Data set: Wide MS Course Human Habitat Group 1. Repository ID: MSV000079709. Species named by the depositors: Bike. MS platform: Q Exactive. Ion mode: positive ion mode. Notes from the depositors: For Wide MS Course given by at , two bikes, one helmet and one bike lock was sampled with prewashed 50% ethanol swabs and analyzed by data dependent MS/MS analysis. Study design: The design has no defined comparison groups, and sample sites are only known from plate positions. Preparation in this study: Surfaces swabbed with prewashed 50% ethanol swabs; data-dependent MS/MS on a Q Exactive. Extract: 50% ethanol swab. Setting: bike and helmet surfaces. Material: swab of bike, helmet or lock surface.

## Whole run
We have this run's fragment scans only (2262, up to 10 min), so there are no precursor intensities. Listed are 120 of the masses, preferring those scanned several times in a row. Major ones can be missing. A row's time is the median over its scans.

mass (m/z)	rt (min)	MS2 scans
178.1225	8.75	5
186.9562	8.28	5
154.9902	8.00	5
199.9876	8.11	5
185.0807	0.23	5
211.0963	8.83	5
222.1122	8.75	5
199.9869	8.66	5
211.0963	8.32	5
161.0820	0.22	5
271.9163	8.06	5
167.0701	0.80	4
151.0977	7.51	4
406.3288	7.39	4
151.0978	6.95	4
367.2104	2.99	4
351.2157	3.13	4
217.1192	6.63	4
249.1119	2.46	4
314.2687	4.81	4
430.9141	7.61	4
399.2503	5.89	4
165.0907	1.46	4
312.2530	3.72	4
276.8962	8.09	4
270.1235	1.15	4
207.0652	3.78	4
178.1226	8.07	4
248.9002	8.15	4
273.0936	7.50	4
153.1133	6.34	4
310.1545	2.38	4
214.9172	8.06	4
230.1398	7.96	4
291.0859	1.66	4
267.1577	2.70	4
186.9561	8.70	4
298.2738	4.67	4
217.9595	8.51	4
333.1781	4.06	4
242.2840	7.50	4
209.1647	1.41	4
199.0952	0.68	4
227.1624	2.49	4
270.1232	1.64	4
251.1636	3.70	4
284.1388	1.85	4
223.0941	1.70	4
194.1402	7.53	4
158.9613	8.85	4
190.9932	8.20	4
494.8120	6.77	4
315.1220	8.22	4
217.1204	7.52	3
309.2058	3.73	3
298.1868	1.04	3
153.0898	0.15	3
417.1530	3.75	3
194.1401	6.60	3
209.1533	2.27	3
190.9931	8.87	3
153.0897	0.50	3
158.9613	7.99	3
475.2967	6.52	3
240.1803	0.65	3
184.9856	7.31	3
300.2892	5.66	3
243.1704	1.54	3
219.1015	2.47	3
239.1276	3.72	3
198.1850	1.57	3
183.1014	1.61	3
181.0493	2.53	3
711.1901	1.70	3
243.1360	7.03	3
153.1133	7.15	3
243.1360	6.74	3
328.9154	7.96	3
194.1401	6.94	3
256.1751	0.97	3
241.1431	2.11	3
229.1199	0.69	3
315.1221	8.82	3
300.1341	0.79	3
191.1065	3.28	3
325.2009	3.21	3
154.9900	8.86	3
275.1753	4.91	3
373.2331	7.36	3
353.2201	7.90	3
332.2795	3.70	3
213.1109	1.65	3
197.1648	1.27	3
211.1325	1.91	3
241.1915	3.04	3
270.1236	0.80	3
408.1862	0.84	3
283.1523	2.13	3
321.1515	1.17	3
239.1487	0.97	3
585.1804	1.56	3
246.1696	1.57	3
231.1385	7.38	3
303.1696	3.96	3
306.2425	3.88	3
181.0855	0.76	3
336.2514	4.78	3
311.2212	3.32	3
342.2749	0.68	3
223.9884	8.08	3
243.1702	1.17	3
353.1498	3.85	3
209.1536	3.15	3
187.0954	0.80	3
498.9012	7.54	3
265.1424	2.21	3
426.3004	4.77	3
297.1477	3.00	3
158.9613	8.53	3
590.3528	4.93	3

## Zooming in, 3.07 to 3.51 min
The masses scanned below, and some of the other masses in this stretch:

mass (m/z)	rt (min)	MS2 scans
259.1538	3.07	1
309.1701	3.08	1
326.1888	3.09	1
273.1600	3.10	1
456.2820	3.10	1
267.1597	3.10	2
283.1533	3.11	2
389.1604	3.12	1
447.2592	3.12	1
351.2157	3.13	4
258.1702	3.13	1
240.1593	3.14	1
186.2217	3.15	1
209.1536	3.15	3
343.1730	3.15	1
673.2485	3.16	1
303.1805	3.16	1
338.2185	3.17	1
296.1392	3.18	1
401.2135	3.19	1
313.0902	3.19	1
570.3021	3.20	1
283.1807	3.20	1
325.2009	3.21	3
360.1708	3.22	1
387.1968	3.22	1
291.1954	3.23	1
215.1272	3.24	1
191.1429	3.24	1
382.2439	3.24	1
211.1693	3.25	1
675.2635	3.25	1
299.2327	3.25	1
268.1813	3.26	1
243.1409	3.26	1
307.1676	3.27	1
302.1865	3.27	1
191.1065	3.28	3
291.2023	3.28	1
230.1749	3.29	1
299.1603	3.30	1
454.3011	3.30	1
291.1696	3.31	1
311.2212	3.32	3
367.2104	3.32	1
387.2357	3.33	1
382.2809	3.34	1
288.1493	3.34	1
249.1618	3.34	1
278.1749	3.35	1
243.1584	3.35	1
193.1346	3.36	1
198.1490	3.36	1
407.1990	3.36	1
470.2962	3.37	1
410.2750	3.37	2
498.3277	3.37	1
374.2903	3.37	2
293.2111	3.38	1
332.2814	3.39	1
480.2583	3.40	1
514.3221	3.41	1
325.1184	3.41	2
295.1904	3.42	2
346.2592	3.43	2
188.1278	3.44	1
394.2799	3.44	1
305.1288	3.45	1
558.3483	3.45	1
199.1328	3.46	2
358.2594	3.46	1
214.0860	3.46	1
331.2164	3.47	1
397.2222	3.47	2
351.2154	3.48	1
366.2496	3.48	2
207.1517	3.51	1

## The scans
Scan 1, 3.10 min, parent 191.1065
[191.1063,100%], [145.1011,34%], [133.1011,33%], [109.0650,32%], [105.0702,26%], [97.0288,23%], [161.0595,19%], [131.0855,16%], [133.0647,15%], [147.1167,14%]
The ion is best explained as C12H15O2+.
Peak formulas, by exact mass: 97.0288: C5H5O2+; 105.0702: C8H9+; 109.0650: C7H9O+; 131.0855: C10H11+; 133.0647: C9H9O+; 133.1011: C10H13+; 145.1011: C11H13+; 147.1167: C11H15+; 161.0595: C10H9O2+; 191.1063: C12H15O2+ precursor

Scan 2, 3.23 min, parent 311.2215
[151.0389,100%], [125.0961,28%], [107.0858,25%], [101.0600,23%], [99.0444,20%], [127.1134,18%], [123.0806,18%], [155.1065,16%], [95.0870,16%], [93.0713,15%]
The ion is C18H31O4+.
Peak formulas, by exact mass: 99.0444: C5H7O2+; 101.0600: C5H9O2+; 107.0858: C8H11+; 123.0806: C8H11O+; 125.0961: C8H13O+; 151.0389: C8H7O3+; 155.1065: C9H15O2+

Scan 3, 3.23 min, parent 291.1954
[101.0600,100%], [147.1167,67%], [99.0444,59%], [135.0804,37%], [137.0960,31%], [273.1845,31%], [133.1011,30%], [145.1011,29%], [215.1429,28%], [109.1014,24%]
The ion is C18H27O3+.
Peak formulas, by exact mass: 99.0444: C5H7O2+; 101.0600: C5H9O2+; 109.1014: C8H13+; 133.1011: C10H13+; 135.0804: C9H11O+; 137.0960: C9H13O+; 145.1011: C11H13+; 147.1167: C11H15+; 215.1429: C15H19O+; 273.1845: C18H25O2+

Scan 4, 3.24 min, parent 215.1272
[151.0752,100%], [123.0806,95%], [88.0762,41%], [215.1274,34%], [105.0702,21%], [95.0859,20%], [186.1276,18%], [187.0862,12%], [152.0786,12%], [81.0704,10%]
Likely formula C11H18O4 ([M+H]+, ion C11H19O4+).
Peak formulas, by exact mass: 81.0704: C6H9+; 95.0859: C7H11+; 105.0702: C8H9+; 123.0806: C8H11O+; 151.0752: C9H11O2+; 215.1274: C11H19O4+ precursor

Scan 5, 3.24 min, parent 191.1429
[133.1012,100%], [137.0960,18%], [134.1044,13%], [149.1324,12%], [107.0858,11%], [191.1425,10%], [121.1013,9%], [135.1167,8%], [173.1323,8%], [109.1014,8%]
The ion is C13H19O+.
Peak formulas, by exact mass: 107.0858: C8H11+; 109.1014: C8H13+; 121.1013: C9H13+; 133.1012: C10H13+; 135.1167: C10H15+; 137.0960: C9H13O+; 149.1324: C11H17+; 173.1323: C13H17+; 191.1425: C13H19O+ precursor

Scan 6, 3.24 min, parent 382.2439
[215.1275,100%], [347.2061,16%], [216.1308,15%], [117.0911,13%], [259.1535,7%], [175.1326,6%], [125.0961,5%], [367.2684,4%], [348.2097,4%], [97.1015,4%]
Likely formula C17H32O8 ([M+NH4]+, ion C17H36NO8+). Much of the strong signal is not assigned to this ion.

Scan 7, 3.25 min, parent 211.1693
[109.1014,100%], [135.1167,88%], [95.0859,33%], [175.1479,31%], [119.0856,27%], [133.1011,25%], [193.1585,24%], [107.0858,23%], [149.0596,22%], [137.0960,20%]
The ion is C13H23O2+.
Peak formulas, by exact mass: 95.0859: C7H11+; 107.0858: C8H11+; 109.1014: C8H13+; 133.1011: C10H13+; 135.1167: C10H15+; 137.0960: C9H13O+; 175.1479: C13H19+; 193.1585: C13H21O+

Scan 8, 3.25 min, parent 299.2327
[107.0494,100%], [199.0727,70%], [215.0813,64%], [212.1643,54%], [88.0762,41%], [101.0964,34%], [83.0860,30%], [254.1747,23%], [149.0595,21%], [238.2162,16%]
Losses from the precursor: C2H7N to 254.1747. Low-mass fragments fit 101.0964 C6H13O+, 88.0762 C4H10NO+, 83.0860 C6H11+.

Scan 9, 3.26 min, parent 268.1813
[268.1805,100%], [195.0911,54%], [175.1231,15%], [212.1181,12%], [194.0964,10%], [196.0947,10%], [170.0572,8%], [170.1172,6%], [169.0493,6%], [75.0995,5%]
Ranked ion formulas (unconfirmed): C17H22N3+, score 0.15. Losses from the precursor: C4H8 to 212.1181.

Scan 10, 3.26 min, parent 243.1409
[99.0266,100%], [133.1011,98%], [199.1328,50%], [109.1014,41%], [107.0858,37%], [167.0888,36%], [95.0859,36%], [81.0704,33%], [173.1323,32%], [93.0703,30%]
Low-mass fragments fit 109.1014 C8H13+, 107.0858 C8H11+, 95.0859 C7H11+, 93.0703 C7H9+, 81.0704 C6H9+.

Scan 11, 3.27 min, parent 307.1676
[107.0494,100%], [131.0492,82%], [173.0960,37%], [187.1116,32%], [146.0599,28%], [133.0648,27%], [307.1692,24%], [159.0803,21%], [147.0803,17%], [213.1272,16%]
The ion is C21H23O2+.
Peak formulas, by exact mass: 107.0494: C7H7O+; 131.0492: C9H7O+; 133.0648: C9H9O+; 147.0803: C10H11O+; 159.0803: C11H11O+; 173.0960: C12H13O+; 187.1116: C13H15O+; 213.1272: C15H17O+; 307.1692: C21H23O2+ precursor

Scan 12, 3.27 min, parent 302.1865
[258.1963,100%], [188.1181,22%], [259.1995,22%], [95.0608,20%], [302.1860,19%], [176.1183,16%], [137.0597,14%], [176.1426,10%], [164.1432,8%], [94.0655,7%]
C17H24N3O2+ fits the precursor's mass; [M+H]+ of C17H23N3O2. Structure not assigned.
Peak formulas, by exact mass: 94.0655: C6H8N+; 95.0608: C5H7N2+; 137.0597: C8H9O2+; 164.1432: C11H18N+; 176.1183: C10H14N3+; 176.1426: C12H18N+; 188.1181: C11H14N3+; 258.1963: C16H24N3+; 302.1860: C17H24N3O2+ precursor

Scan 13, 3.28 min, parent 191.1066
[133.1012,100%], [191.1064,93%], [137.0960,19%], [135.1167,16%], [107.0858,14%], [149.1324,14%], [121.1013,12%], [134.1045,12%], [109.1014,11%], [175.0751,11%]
The ion is C12H15O2+.
Peak formulas, by exact mass: 107.0858: C8H11+; 109.1014: C8H13+; 121.1013: C9H13+; 133.1012: C10H13+; 135.1167: C10H15+; 137.0960: C9H13O+; 175.0751: C11H11O2+; 191.1064: C12H15O2+ precursor

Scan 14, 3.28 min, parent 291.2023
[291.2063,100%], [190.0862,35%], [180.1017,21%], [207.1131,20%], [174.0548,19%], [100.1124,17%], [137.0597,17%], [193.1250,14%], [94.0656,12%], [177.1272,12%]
Low-mass fragments fit 100.1124 C6H14N+.

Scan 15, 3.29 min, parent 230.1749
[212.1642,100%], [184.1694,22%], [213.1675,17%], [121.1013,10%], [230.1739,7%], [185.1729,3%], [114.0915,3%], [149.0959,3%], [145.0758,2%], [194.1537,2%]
Likely formula C12H23NO3 ([M+H]+, ion C12H24NO3+). Class: Fatty Acyls.
Chance of each structure for C12H23NO3 [M+H]+: 10-(dimethylamino)-10-oxodecanoic acid, CN(C)C(=O)CCCCCCCCC(=O)O (in silico) (20%); not listed (80%)
Peak formulas, by exact mass: 121.1013: C9H13+; 184.1694: C11H22NO+; 212.1642: C12H22NO2+; 230.1739: C12H24NO3+ precursor

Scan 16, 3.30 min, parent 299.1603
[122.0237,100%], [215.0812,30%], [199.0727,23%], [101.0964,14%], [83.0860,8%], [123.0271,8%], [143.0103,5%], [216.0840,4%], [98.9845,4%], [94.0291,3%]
The ion is C12H28O6P+. A better scan would help confirm this. Much of the strong signal is not assigned to this ion.

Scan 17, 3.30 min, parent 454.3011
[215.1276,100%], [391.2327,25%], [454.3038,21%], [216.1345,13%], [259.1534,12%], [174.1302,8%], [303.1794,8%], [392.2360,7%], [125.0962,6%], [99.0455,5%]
Likely formula C21H40O9 ([M+NH4]+, ion C21H44NO9+).
Peak formulas, by exact mass: 125.0962: C8H13O+; 215.1276: C11H19O4+; 391.2327: C19H35O8+; 454.3038: C21H44NO9+ precursor

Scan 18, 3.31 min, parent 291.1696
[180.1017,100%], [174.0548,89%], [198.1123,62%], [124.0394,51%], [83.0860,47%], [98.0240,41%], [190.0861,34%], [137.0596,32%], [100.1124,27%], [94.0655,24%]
Ion C16H23N2O3+; neutral C16H22N2O3, RDBE 7; structure open.
Peak formulas, by exact mass: 83.0860: C6H11+; 94.0655: C6H8N+; 98.0240: C4H4NO2+; 100.1124: C6H14N+; 124.0394: C6H6NO2+; 137.0596: C8H9O2+; 174.0548: C10H8NO2+; 180.1017: C10H14NO2+; 190.0861: C11H12NO2+; 198.1123: C10H16NO3+

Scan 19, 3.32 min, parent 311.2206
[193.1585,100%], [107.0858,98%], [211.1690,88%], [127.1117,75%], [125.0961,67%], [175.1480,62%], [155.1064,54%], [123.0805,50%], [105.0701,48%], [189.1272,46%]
The ion is C18H31O4+.
Peak formulas, by exact mass: 105.0701: C8H9+; 107.0858: C8H11+; 123.0805: C8H11O+; 125.0961: C8H13O+; 127.1117: C8H15O+; 155.1064: C9H15O2+; 175.1480: C13H19+; 193.1585: C13H21O+; 211.1690: C13H23O2+

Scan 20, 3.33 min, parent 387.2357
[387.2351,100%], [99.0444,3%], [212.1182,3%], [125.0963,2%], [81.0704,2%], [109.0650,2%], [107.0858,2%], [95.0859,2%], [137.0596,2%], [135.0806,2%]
Likely formula C18H36O7 ([M+Na]+, ion C18H36NaO7+). This ion alone may not settle the call.
Peak formulas, by exact mass: 81.0704: C6H9+; 95.0859: C7H11+; 99.0444: C5H7O2+; 107.0858: C8H11+; 109.0650: C7H9O+; 125.0963: C8H13O+; 135.0806: C9H11O+; 137.0596: C8H9O2+; 387.2351: C18H36NaO7+ precursor

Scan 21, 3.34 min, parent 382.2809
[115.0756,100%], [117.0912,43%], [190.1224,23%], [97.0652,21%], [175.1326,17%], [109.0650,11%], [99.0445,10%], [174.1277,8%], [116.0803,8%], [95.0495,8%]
Appears at about the same time as scan 20, and the two masses fit one molecule, C18H36O7, as [M+Na]+ there and [M+NH4]+ here. The ion is then C18H40NO7+.
Peak formulas, by exact mass: 95.0495: C6H7O+; 97.0652: C6H9O+; 99.0445: C5H7O2+; 109.0650: C7H9O+; 115.0756: C6H11O2+; 117.0912: C6H13O2+; 174.1277: C12H16N+; 175.1326: C9H19O3+; 190.1224: C12H16NO+

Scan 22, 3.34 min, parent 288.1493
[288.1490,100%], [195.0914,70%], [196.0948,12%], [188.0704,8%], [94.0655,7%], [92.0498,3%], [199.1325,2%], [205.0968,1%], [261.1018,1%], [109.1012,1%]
Tentatively Triphenylguanidine, c1ccc(N=C(Nc2ccccc2)Nc2ccccc2)cc1 (C19H17N3, [M+H]+). Class: Benzene and substituted derivatives.
Chance of each structure for C19H17N3 [M+H]+: Triphenylguanidine, c1ccc(N=C(Nc2ccccc2)Nc2ccccc2)cc1 (65%); not listed (35%)
Peak formulas, by exact mass: 92.0498: C6H6N+; 94.0655: C6H8N+; 195.0914: C13H11N2+; 288.1490: C19H18N3+ precursor

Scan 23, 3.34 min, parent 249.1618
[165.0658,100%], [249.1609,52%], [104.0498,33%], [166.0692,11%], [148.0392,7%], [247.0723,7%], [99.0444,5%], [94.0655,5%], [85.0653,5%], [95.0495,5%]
Low-mass fragments fit 104.0498 C7H6N+, 99.0444 C5H7O2+.

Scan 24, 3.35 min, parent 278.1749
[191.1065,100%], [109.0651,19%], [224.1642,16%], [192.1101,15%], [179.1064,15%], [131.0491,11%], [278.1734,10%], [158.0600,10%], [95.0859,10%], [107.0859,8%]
The ion is C16H24NO3+.
Peak formulas, by exact mass: 95.0859: C7H11+; 107.0859: C8H11+; 109.0651: C7H9O+; 131.0491: C9H7O+; 179.1064: C11H15O2+; 191.1065: C12H15O2+; 224.1642: C13H22NO2+; 278.1734: C16H24NO3+ precursor

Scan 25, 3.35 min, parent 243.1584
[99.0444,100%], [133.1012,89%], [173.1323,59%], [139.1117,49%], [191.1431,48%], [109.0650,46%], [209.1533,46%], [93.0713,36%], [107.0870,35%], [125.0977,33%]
Likely formula C13H22O4 ([M+H]+, ion C13H23O4+).
Peak formulas, by exact mass: 99.0444: C5H7O2+; 109.0650: C7H9O+; 133.1012: C10H13+; 139.1117: C9H15O+

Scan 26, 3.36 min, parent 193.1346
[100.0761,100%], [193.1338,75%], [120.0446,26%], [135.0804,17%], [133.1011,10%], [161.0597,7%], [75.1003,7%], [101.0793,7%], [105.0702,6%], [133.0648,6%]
Likely formula C11H16N2O ([M+H]+, ion C11H17N2O+).
Peak formulas, by exact mass: 100.0761: C5H10NO+; 105.0702: C8H9+; 120.0446: C7H6NO+; 133.0648: C9H9O+; 133.1011: C10H13+; 135.0804: C9H11O+; 193.1338: C11H17N2O+ precursor

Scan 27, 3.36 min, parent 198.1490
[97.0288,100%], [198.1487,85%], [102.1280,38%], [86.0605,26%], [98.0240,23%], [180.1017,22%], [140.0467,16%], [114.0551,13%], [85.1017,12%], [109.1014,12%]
Likely formula C11H19NO2 ([M+H]+, ion C11H20NO2+).
Chance of each structure for C11H19NO2 [M+H]+: N-hexyl-4-oxopent-2-enamide, CCCCCCNC(=O)C=CC(C)=O (12%); not listed (88%)
Peak formulas, by exact mass: 85.1017: C6H13+; 86.0605: C4H8NO+; 97.0288: C5H5O2+; 98.0240: C4H4NO2+; 102.1280: C6H16N+; 109.1014: C8H13+; 114.0551: C5H8NO2+; 198.1487: C11H20NO2+ precursor

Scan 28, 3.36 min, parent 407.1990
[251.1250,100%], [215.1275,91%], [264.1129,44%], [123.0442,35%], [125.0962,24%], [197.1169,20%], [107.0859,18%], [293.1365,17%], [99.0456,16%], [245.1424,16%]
Low-mass fragments fit 125.0962 C8H13O+, 123.0442 C7H7O2+, 107.0859 C8H11+.

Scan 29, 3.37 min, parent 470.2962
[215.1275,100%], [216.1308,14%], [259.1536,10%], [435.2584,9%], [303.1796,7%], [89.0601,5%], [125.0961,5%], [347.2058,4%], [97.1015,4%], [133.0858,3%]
Likely formula C21H40O10 ([M+NH4]+, ion C21H44NO10+).
Chance of each structure for C21H40O10 [M+NH4]+: O=C(O)CCCCCCCC(=O)OCCOCCOCCOCCOCCOCCO (in silico) (21%); not listed (79%)
Peak formulas, by exact mass: 89.0601: C4H9O2+; 125.0961: C8H13O+; 215.1275: C11H19O4+; 435.2584: C21H39O9+

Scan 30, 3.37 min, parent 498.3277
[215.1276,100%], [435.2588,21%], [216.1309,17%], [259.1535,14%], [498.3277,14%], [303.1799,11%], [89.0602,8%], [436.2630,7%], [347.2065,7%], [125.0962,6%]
Ion formula probably C23H48NO10+.
Peak formulas, by exact mass: 89.0602: C4H9O2+; 125.0962: C8H13O+; 215.1276: C11H19O4+; 259.1535: C13H23O5+; 435.2588: C21H39O9+; 498.3277: C23H48NO10+ precursor

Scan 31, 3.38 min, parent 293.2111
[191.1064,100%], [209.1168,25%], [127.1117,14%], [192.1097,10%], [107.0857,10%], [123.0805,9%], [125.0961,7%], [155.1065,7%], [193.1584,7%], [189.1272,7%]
Ion formula probably C18H29O3+.
Peak formulas, by exact mass: 107.0857: C8H11+; 123.0805: C8H11O+; 125.0961: C8H13O+; 127.1117: C8H15O+; 155.1065: C9H15O2+; 189.1272: C13H17O+; 191.1064: C12H15O2+; 193.1584: C13H21O+; 209.1168: C12H17O3+

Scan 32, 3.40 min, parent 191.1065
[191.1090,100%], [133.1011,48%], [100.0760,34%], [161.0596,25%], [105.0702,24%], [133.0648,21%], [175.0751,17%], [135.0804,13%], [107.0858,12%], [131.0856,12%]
Losses from the precursor: C2H4O2 to 131.0856. Low-mass fragments fit 135.0804 C9H11O+, 133.1011 C10H13+, 131.0856 C10H11+, 107.0858 C8H11+, 105.0702 C8H9+.

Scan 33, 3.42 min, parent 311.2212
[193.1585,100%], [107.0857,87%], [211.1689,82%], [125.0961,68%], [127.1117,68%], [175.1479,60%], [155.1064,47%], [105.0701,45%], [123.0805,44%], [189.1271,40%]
The ion is C18H31O4+.
Peak formulas, by exact mass: 105.0701: C8H9+; 107.0857: C8H11+; 123.0805: C8H11O+; 125.0961: C8H13O+; 127.1117: C8H15O+; 155.1064: C9H15O2+; 175.1479: C13H19+; 193.1585: C13H21O+; 211.1689: C13H23O2+

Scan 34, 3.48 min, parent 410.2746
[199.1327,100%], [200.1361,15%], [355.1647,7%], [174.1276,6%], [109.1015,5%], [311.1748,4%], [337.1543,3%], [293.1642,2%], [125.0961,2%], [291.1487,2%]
Ranked ion formulas (unconfirmed): C19H40NO8+, score 0.46. Low-mass fragments fit 174.1276 C12H16N+, 109.1015 C8H13+.

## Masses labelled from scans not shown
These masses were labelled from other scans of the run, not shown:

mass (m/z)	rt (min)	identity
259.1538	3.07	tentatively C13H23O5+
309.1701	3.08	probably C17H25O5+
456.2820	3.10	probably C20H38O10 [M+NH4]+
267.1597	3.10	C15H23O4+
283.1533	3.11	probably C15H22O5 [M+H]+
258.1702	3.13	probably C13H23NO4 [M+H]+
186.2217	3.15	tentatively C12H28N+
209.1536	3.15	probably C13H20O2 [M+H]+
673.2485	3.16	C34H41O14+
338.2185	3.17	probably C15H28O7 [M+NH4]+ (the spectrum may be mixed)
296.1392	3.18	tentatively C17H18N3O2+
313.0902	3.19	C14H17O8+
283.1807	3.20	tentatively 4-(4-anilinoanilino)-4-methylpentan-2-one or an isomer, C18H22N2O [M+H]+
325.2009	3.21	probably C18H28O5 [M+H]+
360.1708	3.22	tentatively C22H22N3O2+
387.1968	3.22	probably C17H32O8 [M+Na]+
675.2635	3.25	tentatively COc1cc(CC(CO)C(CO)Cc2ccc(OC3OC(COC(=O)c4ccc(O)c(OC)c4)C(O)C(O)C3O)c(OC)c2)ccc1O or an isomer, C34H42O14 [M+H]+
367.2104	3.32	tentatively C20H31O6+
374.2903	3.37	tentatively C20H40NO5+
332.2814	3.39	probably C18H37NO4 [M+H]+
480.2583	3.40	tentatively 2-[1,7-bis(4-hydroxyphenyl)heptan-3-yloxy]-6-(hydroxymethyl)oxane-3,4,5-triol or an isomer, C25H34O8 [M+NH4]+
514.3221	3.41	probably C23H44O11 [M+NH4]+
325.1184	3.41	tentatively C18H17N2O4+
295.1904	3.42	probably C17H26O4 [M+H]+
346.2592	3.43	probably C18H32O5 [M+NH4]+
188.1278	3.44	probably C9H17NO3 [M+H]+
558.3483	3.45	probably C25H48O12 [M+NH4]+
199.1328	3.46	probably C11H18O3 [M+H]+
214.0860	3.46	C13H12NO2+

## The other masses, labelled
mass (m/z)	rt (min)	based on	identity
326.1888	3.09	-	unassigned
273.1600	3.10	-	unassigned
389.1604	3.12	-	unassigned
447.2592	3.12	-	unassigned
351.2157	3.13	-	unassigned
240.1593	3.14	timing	probably [M+H-H2O]+ of the molecule that gives 258.1702 (C13H23NO4)
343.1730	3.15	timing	probably [M+Na]+ of the molecule that gives 338.2185 (C15H28O7)
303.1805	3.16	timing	probably [M+H-H2O]+ of the molecule that gives 338.2185 (C15H28O7)
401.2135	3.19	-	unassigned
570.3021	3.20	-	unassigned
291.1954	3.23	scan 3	C18H27O3+
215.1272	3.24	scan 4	probably C11H18O4 [M+H]+
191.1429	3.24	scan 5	C13H19O+
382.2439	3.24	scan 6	probably C17H32O8 [M+NH4]+ (the spectrum may be mixed)
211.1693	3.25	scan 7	C13H23O2+
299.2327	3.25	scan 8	unassigned
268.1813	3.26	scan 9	unassigned
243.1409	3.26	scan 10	unassigned
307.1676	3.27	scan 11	C21H23O2+
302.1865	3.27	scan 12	probably C17H23N3O2 [M+H]+
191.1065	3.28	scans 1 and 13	C12H15O2+
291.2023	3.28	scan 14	unassigned
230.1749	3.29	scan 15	probably C12H23NO3 [M+H]+
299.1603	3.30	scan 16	probably C12H28O6P+ (the spectrum may be mixed)
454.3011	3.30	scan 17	probably C21H40O9 [M+NH4]+, in a PEG-type series, so probably a contaminant
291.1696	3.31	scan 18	C16H23N2O3+
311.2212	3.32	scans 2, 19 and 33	C18H31O4+
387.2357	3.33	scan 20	probably C18H36O7 [M+Na]+
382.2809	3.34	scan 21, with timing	probably [M+NH4]+ of the molecule that gives 387.2357 (C18H36O7)
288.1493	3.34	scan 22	tentatively Triphenylguanidine, C19H17N3 [M+H]+, usually a lab contaminant
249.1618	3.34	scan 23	unassigned
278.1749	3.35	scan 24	C16H24NO3+
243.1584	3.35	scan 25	probably C13H22O4 [M+H]+
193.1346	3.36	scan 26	probably C11H16N2O [M+H]+
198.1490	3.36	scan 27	probably C11H19NO2 [M+H]+
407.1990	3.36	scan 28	unassigned
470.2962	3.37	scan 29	probably C21H40O10 [M+NH4]+
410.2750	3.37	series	probably a PEG-type polymer or detergent, one of a series with steps of C2H4O
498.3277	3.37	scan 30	tentatively C23H48NO10+, in a PEG-type series, so probably a contaminant
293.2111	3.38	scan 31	tentatively C18H29O3+
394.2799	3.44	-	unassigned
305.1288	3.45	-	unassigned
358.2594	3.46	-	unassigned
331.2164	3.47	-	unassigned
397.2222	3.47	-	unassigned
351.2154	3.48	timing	probably [M+Na]+ of the molecule that gives 346.2592 (C18H32O5)
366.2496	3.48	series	probably a PEG-type polymer or detergent, one of a series with steps of C2H4O
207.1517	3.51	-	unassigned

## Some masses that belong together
- At 3.13 min, 2 masses probably come from one molecule, C13H23NO4: 258.1702 [M+H]+ and 240.1593 [M+H-H2O]+.
- At 3.17 min, 3 masses probably come from one molecule, C15H28O7: 338.2185 [M+NH4]+, 343.1730 [M+Na]+ and 303.1805 [M+H-H2O]+.
- At 3.33 min, 2 masses probably come from one molecule, C18H36O7: 387.2357 [M+Na]+ and 382.2809 [M+NH4]+.
- At 3.43 min, 2 masses probably come from one molecule, C18H32O5: 346.2592 [M+NH4]+ and 351.2154 [M+Na]+.